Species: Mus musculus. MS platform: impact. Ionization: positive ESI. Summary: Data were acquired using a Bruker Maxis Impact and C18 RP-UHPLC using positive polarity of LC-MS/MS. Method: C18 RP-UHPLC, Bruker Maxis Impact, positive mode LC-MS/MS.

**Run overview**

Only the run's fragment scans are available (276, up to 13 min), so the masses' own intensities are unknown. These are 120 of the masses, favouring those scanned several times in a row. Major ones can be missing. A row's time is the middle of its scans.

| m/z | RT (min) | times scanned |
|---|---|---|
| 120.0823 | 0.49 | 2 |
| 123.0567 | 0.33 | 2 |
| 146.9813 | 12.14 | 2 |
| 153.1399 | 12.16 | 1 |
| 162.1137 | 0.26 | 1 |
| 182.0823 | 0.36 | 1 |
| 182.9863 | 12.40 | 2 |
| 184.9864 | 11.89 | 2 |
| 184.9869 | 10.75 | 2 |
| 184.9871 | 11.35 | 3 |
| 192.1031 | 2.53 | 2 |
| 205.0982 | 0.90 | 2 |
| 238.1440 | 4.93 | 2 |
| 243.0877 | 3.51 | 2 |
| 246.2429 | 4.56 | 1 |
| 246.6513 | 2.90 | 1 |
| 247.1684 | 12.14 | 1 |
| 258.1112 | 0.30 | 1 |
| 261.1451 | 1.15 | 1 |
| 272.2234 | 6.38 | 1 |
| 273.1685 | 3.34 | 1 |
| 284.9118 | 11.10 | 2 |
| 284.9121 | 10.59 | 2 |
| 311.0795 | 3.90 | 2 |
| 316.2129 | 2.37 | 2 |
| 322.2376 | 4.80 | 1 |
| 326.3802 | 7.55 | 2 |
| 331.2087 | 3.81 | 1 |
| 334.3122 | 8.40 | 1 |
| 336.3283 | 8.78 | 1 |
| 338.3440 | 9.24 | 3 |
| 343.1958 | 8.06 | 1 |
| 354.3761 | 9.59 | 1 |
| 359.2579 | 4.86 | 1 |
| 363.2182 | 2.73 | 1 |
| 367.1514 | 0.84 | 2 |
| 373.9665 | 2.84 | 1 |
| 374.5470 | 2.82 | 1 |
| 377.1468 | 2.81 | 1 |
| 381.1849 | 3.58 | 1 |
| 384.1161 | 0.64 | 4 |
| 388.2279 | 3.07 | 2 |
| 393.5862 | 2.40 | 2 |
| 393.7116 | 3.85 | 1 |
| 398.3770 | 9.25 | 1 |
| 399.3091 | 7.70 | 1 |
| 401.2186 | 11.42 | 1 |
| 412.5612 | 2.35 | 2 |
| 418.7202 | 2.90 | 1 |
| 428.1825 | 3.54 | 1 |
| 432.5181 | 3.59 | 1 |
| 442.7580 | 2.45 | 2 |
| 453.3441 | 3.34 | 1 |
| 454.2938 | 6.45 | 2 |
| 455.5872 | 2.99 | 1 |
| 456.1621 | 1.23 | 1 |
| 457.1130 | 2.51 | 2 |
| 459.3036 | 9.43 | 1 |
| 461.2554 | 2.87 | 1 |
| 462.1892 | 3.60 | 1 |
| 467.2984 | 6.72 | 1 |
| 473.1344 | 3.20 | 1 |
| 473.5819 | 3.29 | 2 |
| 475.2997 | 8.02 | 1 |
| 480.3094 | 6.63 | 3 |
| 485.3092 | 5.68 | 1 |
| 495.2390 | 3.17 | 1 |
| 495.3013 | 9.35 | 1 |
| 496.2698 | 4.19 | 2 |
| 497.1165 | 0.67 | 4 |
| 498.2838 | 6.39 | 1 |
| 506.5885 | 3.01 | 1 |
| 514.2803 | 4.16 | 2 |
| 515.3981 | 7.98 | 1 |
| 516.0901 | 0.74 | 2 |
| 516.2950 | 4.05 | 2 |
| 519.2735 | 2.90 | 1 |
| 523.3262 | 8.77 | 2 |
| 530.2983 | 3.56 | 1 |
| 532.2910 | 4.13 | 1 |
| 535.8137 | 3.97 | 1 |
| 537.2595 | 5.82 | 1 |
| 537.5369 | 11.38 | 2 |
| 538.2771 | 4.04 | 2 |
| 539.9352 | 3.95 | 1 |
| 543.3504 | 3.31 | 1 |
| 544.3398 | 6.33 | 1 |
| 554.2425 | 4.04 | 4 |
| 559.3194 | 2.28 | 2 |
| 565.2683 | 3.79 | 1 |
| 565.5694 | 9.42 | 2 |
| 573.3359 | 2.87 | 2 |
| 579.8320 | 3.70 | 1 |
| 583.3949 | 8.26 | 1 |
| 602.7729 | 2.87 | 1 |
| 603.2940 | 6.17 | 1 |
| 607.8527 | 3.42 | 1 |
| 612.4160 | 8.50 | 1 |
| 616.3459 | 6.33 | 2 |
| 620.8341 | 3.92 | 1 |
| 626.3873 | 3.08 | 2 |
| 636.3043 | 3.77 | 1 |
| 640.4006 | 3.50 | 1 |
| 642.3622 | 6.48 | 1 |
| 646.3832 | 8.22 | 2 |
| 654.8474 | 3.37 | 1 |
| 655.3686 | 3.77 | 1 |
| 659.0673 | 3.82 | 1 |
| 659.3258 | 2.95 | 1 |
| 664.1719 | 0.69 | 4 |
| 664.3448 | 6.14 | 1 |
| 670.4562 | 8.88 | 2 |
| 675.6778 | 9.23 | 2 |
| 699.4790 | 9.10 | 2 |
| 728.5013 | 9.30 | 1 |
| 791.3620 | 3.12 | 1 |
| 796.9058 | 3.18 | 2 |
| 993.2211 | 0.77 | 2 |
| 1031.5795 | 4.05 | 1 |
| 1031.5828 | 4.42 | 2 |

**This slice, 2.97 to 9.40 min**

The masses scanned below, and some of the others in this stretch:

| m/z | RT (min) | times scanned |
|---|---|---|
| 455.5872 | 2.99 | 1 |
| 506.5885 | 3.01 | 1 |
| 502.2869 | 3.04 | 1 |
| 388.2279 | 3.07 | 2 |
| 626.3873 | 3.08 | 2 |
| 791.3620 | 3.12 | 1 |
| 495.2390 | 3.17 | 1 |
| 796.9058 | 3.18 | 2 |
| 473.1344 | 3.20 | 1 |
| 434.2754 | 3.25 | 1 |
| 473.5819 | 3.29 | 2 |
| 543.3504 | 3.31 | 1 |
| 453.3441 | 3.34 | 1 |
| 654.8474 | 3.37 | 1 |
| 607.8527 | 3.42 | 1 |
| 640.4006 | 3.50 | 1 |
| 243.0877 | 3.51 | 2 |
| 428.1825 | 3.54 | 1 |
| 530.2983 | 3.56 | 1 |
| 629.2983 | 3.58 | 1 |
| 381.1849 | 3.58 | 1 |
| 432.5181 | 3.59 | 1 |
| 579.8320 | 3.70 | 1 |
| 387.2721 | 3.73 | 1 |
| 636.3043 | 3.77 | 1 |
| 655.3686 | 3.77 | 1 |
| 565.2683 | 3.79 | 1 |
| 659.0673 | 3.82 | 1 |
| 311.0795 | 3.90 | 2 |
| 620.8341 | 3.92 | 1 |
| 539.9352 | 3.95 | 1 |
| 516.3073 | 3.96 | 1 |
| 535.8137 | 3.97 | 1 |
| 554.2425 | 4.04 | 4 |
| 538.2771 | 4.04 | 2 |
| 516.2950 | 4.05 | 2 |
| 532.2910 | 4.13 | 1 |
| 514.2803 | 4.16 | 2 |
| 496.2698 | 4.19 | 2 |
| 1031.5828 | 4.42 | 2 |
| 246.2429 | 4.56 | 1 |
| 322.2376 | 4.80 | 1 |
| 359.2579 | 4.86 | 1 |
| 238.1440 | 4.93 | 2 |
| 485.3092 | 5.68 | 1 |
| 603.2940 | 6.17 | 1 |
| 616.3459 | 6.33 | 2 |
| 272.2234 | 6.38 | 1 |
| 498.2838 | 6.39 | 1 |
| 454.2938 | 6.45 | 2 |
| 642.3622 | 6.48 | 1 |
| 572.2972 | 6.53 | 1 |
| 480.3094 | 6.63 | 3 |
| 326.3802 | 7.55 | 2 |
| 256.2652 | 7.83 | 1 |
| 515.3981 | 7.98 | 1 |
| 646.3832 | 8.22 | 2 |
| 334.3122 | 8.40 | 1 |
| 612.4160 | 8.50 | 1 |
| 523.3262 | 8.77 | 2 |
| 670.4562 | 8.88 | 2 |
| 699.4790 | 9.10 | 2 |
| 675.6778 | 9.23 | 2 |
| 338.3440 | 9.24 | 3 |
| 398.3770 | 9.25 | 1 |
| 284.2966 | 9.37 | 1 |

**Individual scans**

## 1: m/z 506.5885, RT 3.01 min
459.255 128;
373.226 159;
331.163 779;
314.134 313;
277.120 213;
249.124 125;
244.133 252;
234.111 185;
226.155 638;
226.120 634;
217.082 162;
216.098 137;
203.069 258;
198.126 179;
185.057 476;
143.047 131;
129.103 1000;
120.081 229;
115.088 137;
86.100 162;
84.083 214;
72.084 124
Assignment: By mass alone: 115.088 C5H11N2O+, 84.083 C5H10N+. Possible markers: 84.083 (lysine or pipecolate immonium). No confident formula. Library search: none.

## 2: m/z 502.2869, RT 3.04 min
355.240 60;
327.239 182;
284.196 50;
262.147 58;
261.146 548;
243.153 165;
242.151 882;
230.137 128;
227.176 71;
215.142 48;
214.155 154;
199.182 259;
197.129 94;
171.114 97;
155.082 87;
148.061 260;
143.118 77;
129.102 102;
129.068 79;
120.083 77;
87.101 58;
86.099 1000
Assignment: Ion C22H40N5O8+, likely [M+H]+ of C22H39N5O8; structure open. (p = 0.98). Class: Polypeptides.
Peaks: 327.239 C16H31N4O3+; 261.146 C11H21N2O5+; 242.151 C11H20N3O3+; 227.176 C12H23N2O2+; 214.155 C10H20N3O2+; 199.182 C11H23N2O+; 197.129 C10H17N2O2+; 171.114 C8H15N2O2+; 155.082 C7H11N2O2+; 143.118 C7H15N2O+; 129.068 C5H9N2O2+; 120.083 C8H10N+

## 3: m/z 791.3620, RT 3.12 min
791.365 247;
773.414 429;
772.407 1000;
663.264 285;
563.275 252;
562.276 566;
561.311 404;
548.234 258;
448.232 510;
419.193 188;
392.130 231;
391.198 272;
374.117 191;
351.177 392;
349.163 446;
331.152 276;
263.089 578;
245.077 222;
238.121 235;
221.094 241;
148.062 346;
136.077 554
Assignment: No confident formula. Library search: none.

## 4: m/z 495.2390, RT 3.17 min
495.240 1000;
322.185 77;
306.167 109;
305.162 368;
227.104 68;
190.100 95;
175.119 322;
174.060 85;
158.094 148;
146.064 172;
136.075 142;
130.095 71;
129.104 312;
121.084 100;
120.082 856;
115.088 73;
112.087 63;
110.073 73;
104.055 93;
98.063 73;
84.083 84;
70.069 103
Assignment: Ion C22H35N6O5S+, likely [M+H]+ of C22H34N6O5S; structure open. (p = 0.78).
Peaks: 495.240 C22H35N6O5S+ precursor; 175.119 C6H15N4O2+; 174.060 C7H12NO2S+; 158.094 C6H12N3O2+; 146.064 C6H12NOS+; 129.104 C6H13N2O+; 120.082 C8H10N+; 115.088 C5H11N2O+; 112.087 C5H10N3+; 110.073 C5H8N3+; 104.055 C4H10NS+; 84.083 C5H10N+
Ranked candidates for C22H34N6O5S [M+H]+: CSCCC(NC(C)=O)C(=O)NC(Cc1ccccc1)C(=O)NC(CCCNC(=N)N)C(=O)O (in silico): 0.12; not listed: 0.88

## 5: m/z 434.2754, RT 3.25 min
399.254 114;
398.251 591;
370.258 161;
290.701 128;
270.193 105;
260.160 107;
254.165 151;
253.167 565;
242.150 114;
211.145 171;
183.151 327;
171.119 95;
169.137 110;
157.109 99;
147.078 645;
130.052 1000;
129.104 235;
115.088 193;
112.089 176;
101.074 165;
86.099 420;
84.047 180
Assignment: Mass differences fit CH2O2 + H2O to 370.258. By mass alone: 115.088 C5H11N2O+, 86.099 C5H12N+, 84.047 C4H6NO+. Possible markers: 86.099 (leucine or isoleucine immonium), 84.047 (glutamate or glutamine fragment). No confident formula. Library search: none.

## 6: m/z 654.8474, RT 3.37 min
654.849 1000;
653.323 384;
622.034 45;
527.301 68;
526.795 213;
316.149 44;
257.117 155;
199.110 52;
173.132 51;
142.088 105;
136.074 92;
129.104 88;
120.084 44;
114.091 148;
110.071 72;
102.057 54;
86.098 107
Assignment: By mass alone: 102.057 C4H8NO2+, 86.098 C5H12N+. Possible markers: 86.098 (leucine or isoleucine immonium). No confident formula. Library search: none.

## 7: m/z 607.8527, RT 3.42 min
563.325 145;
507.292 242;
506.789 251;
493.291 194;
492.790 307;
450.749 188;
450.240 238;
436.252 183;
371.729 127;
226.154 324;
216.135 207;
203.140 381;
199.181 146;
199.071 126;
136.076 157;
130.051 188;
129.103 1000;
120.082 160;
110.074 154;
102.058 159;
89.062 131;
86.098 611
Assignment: By mass alone: 89.062 C4H9O2+, 86.098 C5H12N+. Possible markers: 86.098 (leucine or isoleucine immonium). No confident formula. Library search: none.

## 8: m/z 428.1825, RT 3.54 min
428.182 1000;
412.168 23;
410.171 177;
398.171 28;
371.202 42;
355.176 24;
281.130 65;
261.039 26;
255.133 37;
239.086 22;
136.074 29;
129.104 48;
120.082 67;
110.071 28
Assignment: Mass differences fit H2O to 410.171, CH2O to 398.171. Tentative formulas, best first: C22H26N3O6+, score 0.79. The first would be C22H25N3O6 as [M+H]+. Assuming C22H26N3O6+: assigned ions: 410.171 C22H24N3O5+, 398.171 C21H24N3O5+, 281.130 C17H17N2O2+, 261.039 C13H9O6+, 255.133 C12H19N2O4+, 136.074 C3H10N3O3+, 129.104 C6H13N2O+, 120.082 C8H10N+, 110.071 C5H8N3+. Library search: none.

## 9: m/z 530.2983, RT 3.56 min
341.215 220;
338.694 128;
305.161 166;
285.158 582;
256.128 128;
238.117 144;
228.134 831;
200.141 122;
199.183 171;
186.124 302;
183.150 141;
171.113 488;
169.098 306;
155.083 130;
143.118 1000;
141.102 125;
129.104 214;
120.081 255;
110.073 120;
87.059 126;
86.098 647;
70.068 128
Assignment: Tentatively CCC(C)C(NC(=O)C1CCCN1C(=O)C(Cc1ccccc1)NC(=O)C1CCCN1C(=O)CN)C(=O)O or a related isomer (C27H39N5O6, [M+H]+). (p = 0.51). Class: Polypeptides. This scan alone may not settle the call.
Peaks: 305.161 C15H21N4O3+; 285.158 C12H21N4O4+; 228.134 C10H18N3O3+; 200.141 C9H18N3O2+; 199.183 C11H23N2O+; 186.124 C8H16N3O2+; 183.150 C10H19N2O+; 171.113 C8H15N2O2+; 169.098 C8H13N2O2+; 155.083 C7H11N2O2+; 143.118 C7H15N2O+; 141.102 C7H13N2O+; 129.104 C6H13N2O+; 120.081 C8H10N+; 86.098 C5H12N+
Ranked candidates for C27H39N5O6 [M+H]+: CCC(C)C(NC(=O)C1CCCN1C(=O)C(Cc1ccccc1)NC(=O)C1CCCN1C(=O)CN)C(=O)O: 0.19; CC(C)CC(NC(=O)C1CCCN1C(=O)C(Cc1ccccc1)NC(=O)C1CCCN1C(=O)CN)C(=O)O: 0.08; not listed: 0.73

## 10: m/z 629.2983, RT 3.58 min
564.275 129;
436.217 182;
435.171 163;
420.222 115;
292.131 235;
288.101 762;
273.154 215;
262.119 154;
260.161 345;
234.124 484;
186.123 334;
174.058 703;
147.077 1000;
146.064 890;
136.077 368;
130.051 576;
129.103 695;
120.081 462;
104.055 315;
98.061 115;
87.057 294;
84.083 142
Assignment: By mass alone: 87.057 C3H7N2O+, 84.083 C5H10N+. No confident formula. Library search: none.

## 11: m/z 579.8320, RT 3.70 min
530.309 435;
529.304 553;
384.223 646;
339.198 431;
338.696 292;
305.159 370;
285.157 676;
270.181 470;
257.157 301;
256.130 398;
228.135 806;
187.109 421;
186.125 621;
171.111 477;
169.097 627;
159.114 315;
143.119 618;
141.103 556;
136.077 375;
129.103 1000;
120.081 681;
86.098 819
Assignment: By mass alone: 86.098 C5H12N+. Possible markers: 86.098 (leucine or isoleucine immonium). No confident formula. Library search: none.

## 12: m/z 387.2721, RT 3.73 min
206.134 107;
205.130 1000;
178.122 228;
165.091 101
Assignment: Best ion formula, uncertain: C20H36N4NaO2+. This scan alone may not settle the call. (p = 0.75).
Peaks: 205.130 C10H18N2NaO+

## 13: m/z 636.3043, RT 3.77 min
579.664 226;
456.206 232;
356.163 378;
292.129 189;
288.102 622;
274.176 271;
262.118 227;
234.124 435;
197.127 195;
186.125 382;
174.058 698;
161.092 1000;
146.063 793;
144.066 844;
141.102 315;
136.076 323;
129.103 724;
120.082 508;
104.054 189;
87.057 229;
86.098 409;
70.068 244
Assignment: By mass alone: 120.082 C8H10N+, 87.057 C3H7N2O+, 86.098 C5H12N+. Possible markers: 120.082 (phenylalanine immonium), 86.098 (leucine or isoleucine immonium). No confident formula. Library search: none.

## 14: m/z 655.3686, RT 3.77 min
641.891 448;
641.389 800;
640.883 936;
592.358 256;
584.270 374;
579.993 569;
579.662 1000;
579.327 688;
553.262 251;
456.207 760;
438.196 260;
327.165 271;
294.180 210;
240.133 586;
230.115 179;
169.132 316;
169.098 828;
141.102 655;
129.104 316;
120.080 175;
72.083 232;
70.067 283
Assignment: By mass alone: 70.067 C4H8N+. Possible markers: 70.067 (proline immonium). No confident formula. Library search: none.

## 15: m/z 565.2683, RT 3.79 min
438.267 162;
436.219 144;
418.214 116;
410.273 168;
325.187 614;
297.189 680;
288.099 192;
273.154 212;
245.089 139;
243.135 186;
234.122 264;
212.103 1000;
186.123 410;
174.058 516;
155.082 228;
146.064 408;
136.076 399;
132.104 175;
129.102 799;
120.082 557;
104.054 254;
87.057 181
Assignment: By mass alone: 87.057 C3H7N2O+. No confident formula. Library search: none.

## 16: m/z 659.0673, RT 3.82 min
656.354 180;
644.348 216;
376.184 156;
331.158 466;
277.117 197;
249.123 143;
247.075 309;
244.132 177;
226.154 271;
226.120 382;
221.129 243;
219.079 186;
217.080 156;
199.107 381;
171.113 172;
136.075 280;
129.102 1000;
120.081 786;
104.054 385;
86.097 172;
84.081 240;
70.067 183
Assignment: By mass alone: 86.097 C5H12N+, 84.081 C5H10N+, 70.067 C4H8N+. Possible markers: 86.097 (leucine or isoleucine immonium), 84.081 (lysine or pipecolate immonium), 70.067 (proline immonium). No confident formula. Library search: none.

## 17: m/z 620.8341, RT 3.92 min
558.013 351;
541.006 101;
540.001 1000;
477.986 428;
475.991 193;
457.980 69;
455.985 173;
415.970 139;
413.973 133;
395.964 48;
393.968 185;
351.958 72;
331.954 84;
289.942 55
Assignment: Reads as inorganic or metal-containing ion. (p = 0.80)

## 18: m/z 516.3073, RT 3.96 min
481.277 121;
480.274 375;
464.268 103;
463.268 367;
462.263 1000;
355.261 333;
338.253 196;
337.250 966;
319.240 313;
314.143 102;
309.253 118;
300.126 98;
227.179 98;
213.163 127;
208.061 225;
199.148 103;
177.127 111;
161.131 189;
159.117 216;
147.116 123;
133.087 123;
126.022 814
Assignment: No confident formula. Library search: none.

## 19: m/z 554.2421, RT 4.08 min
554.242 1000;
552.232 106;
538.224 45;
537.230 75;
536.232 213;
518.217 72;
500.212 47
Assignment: Mass differences fit H2O to 536.232, 3 H2O to 500.212. No confident formula. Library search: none.

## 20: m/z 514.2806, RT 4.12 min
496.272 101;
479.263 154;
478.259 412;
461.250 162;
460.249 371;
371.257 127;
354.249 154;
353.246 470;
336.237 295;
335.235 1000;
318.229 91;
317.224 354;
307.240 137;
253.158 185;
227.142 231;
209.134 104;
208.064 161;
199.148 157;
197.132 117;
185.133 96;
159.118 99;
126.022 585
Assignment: Ion formula C26H44NO7S+; adduct and structure open. (p = 0.94). Class: Steroids and steroid derivatives. This scan alone may not settle the call.
Peaks: 496.272 C26H42NO6S+ loss of H2O; 478.259 C26H40NO5S+ loss of 2 H2O; 460.249 C26H38NO4S+ loss of 3 H2O; 371.257 C24H35O3+; 353.246 C24H33O2+; 335.235 C24H31O+; 307.240 C23H31+; 253.158 C18H21O+; 227.142 C16H19O+; 209.134 C16H17+; 199.148 C15H19+; 197.132 C15H17+; 185.133 C14H17+; 159.118 C12H15+; 126.022 C2H8NO3S+

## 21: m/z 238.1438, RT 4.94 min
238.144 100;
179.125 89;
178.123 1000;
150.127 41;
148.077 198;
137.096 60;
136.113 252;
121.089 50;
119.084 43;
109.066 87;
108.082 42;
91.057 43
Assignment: Ion C13H20NO3+, likely [M+H]+ of C13H19NO3; structure open. (p = 0.86).
Peaks: 238.144 C13H20NO3+ precursor; 178.123 C11H16NO+ loss of C2H4O2; 148.077 C9H10NO+ loss of C4H10O2; 137.096 C9H13O+; 136.113 C9H14N+; 109.066 C7H9O+; 108.082 C7H10N+; 91.057 C7H7+

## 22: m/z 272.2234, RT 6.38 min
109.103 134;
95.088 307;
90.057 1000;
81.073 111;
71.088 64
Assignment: Ion C15H30NO3+, likely [M+H]+ of C15H29NO3; structure open. (p = 0.91). Class: Carboxylic acids and derivatives. This scan alone may not settle the call.
Peaks: 109.103 C8H13+; 90.057 C3H8NO2+
Ranked candidates for C15H29NO3 [M+H]+: 2-(dodecanoylamino)propanoic acid, CCCCCCCCCCCC(=O)NC(C)C(=O)O: 0.11; N-Dodecanoyl-N-methylglycine, CCCCCCCCCCCC(=O)N(C)CC(=O)O: 0.04; not listed: 0.85

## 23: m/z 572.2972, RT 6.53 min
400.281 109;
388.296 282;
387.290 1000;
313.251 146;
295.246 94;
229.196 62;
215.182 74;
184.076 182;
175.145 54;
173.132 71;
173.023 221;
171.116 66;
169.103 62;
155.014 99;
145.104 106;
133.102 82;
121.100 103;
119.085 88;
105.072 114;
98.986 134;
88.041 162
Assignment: A weak lead: LPS 22:5, C28H46NO9P, [M+H]+. (p = 0.65).
Peaks: 387.290 C25H39O3+; 313.251 C22H33O+; 295.246 C22H31+; 229.196 C17H25+; 215.182 C16H23+; 173.132 C13H17+; 171.116 C13H15+; 169.103 C13H13+; 133.102 C10H13+; 121.100 C9H13+; 119.085 C9H11+; 105.072 C8H9+; 98.986 H4O4P+; 88.041 C3H6NO2+

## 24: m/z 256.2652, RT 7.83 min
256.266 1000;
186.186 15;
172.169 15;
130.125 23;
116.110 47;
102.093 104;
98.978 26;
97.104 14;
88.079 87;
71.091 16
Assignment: Ion formula C16H34NO+; adduct and structure open. This scan alone may not settle the call.

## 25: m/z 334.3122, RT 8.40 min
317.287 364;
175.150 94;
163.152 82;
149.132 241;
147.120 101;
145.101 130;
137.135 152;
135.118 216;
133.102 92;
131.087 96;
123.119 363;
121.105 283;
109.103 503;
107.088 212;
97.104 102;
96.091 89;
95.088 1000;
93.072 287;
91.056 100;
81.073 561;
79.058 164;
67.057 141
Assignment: Best ion formula, uncertain: C22H40NO+. (p = 0.80).
Peaks: 317.287 C22H37O+ loss of NH3; 175.150 C13H19+; 149.132 C11H17+; 145.101 C11H13+; 137.135 C10H17+; 135.118 C10H15+; 133.102 C10H13+; 131.087 C10H11+; 123.119 C9H15+; 109.103 C8H13+; 107.088 C8H11+; 97.104 C7H13+; 95.088 C7H11+; 93.072 C7H9+; 91.056 C7H7+

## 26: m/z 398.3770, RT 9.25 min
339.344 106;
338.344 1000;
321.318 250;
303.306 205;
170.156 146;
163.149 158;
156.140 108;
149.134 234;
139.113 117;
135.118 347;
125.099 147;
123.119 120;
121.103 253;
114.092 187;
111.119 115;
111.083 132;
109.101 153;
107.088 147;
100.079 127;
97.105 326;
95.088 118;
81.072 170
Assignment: By mass alone: 149.134 C11H17+, 135.118 C10H15+, 125.099 C8H13O+, 123.119 C9H15+, 121.103 C9H13+, 111.119 C8H15+, 111.083 C7H11O+, 81.072 C6H9+. No confident formula. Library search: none.

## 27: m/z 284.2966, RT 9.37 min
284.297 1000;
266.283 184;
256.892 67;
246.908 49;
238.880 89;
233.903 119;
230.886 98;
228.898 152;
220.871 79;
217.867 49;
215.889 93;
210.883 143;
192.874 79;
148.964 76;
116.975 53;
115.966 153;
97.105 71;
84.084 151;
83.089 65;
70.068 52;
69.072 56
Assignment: Best ion formula, uncertain: C18H38NO+.

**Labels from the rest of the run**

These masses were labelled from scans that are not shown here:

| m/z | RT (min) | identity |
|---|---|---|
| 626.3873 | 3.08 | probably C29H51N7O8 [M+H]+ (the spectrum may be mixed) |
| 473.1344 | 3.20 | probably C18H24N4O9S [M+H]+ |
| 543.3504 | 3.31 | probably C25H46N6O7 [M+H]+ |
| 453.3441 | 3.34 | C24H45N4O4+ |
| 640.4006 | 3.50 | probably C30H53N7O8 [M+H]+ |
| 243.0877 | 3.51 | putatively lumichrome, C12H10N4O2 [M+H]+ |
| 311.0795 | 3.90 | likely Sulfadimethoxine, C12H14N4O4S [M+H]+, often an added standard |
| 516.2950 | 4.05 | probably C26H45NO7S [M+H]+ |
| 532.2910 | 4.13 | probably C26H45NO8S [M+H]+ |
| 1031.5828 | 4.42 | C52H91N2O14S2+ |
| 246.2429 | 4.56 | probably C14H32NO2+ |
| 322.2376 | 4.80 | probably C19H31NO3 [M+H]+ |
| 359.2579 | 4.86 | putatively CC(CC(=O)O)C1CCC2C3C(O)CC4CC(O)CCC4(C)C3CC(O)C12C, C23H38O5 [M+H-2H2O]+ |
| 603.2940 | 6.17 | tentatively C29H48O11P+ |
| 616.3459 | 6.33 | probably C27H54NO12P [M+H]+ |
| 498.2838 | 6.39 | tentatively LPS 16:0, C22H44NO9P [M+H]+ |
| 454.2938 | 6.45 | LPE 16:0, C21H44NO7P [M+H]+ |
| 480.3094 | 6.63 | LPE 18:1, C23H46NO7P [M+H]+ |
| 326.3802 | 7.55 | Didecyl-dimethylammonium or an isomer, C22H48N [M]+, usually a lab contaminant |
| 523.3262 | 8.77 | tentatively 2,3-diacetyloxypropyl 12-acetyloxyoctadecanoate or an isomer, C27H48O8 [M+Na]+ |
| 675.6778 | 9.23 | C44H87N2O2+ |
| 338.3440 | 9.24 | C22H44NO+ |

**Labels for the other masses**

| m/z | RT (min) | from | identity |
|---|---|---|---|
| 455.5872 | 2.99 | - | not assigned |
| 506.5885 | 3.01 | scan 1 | not assigned |
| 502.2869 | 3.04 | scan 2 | probably C22H39N5O8 [M+H]+ |
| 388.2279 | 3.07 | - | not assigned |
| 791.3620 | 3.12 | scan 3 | not assigned |
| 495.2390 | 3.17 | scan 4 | probably C22H34N6O5S [M+H]+ |
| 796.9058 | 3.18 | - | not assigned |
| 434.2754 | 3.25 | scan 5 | not assigned |
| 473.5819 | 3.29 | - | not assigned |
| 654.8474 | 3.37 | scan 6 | not assigned |
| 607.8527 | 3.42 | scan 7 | not assigned |
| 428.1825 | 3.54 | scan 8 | not assigned |
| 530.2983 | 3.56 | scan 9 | tentatively CCC(C)C(NC(=O)C1CCCN1C(=O)C(Cc1ccccc1)NC(=O)C1CCCN1C(=O)CN)C(=O)O or an isomer, C27H39N5O6 [M+H]+ |
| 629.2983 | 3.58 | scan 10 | not assigned |
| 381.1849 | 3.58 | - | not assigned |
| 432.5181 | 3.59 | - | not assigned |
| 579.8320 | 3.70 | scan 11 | not assigned |
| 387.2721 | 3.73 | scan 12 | tentatively C20H36N4NaO2+ |
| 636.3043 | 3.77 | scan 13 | not assigned |
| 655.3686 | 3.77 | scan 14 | not assigned |
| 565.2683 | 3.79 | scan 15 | not assigned |
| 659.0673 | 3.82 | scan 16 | not assigned |
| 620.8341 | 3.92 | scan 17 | probably an inorganic or metal-containing ion |
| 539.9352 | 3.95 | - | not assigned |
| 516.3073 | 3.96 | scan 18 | not assigned |
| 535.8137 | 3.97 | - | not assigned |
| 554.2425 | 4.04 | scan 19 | not assigned |
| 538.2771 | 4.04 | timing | probably [M+Na]+ of the molecule that gives 516.2950 (C26H45NO7S) |
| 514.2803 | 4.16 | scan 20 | probably C26H44NO7S+ |
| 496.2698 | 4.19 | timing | probably [M+H-2H2O]+ of the molecule that gives 532.2910 (C26H45NO8S) |
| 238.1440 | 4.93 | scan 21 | probably C13H19NO3 [M+H]+ |
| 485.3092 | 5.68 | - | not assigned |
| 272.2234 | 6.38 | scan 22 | probably C15H29NO3 [M+H]+ |
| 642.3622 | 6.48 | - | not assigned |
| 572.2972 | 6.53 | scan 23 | tentatively LPS 22:5, C28H46NO9P [M+H]+ |
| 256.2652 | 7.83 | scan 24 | probably C16H34NO+ |
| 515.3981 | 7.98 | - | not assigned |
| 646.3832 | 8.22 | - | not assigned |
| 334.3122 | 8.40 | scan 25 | tentatively C22H40NO+ |
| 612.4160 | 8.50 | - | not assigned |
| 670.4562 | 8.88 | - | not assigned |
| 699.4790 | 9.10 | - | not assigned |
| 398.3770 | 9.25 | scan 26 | not assigned |
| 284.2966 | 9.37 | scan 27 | tentatively C18H38NO+ |

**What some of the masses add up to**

- At 4.05 min, 2 masses probably come from one molecule, C26H45NO7S: 516.2950 [M+H]+ and 538.2771 [M+Na]+.
- At 4.13 min, 2 masses probably come from one molecule, C26H45NO8S: 532.2910 [M+H]+ and 496.2698 [M+H-2H2O]+.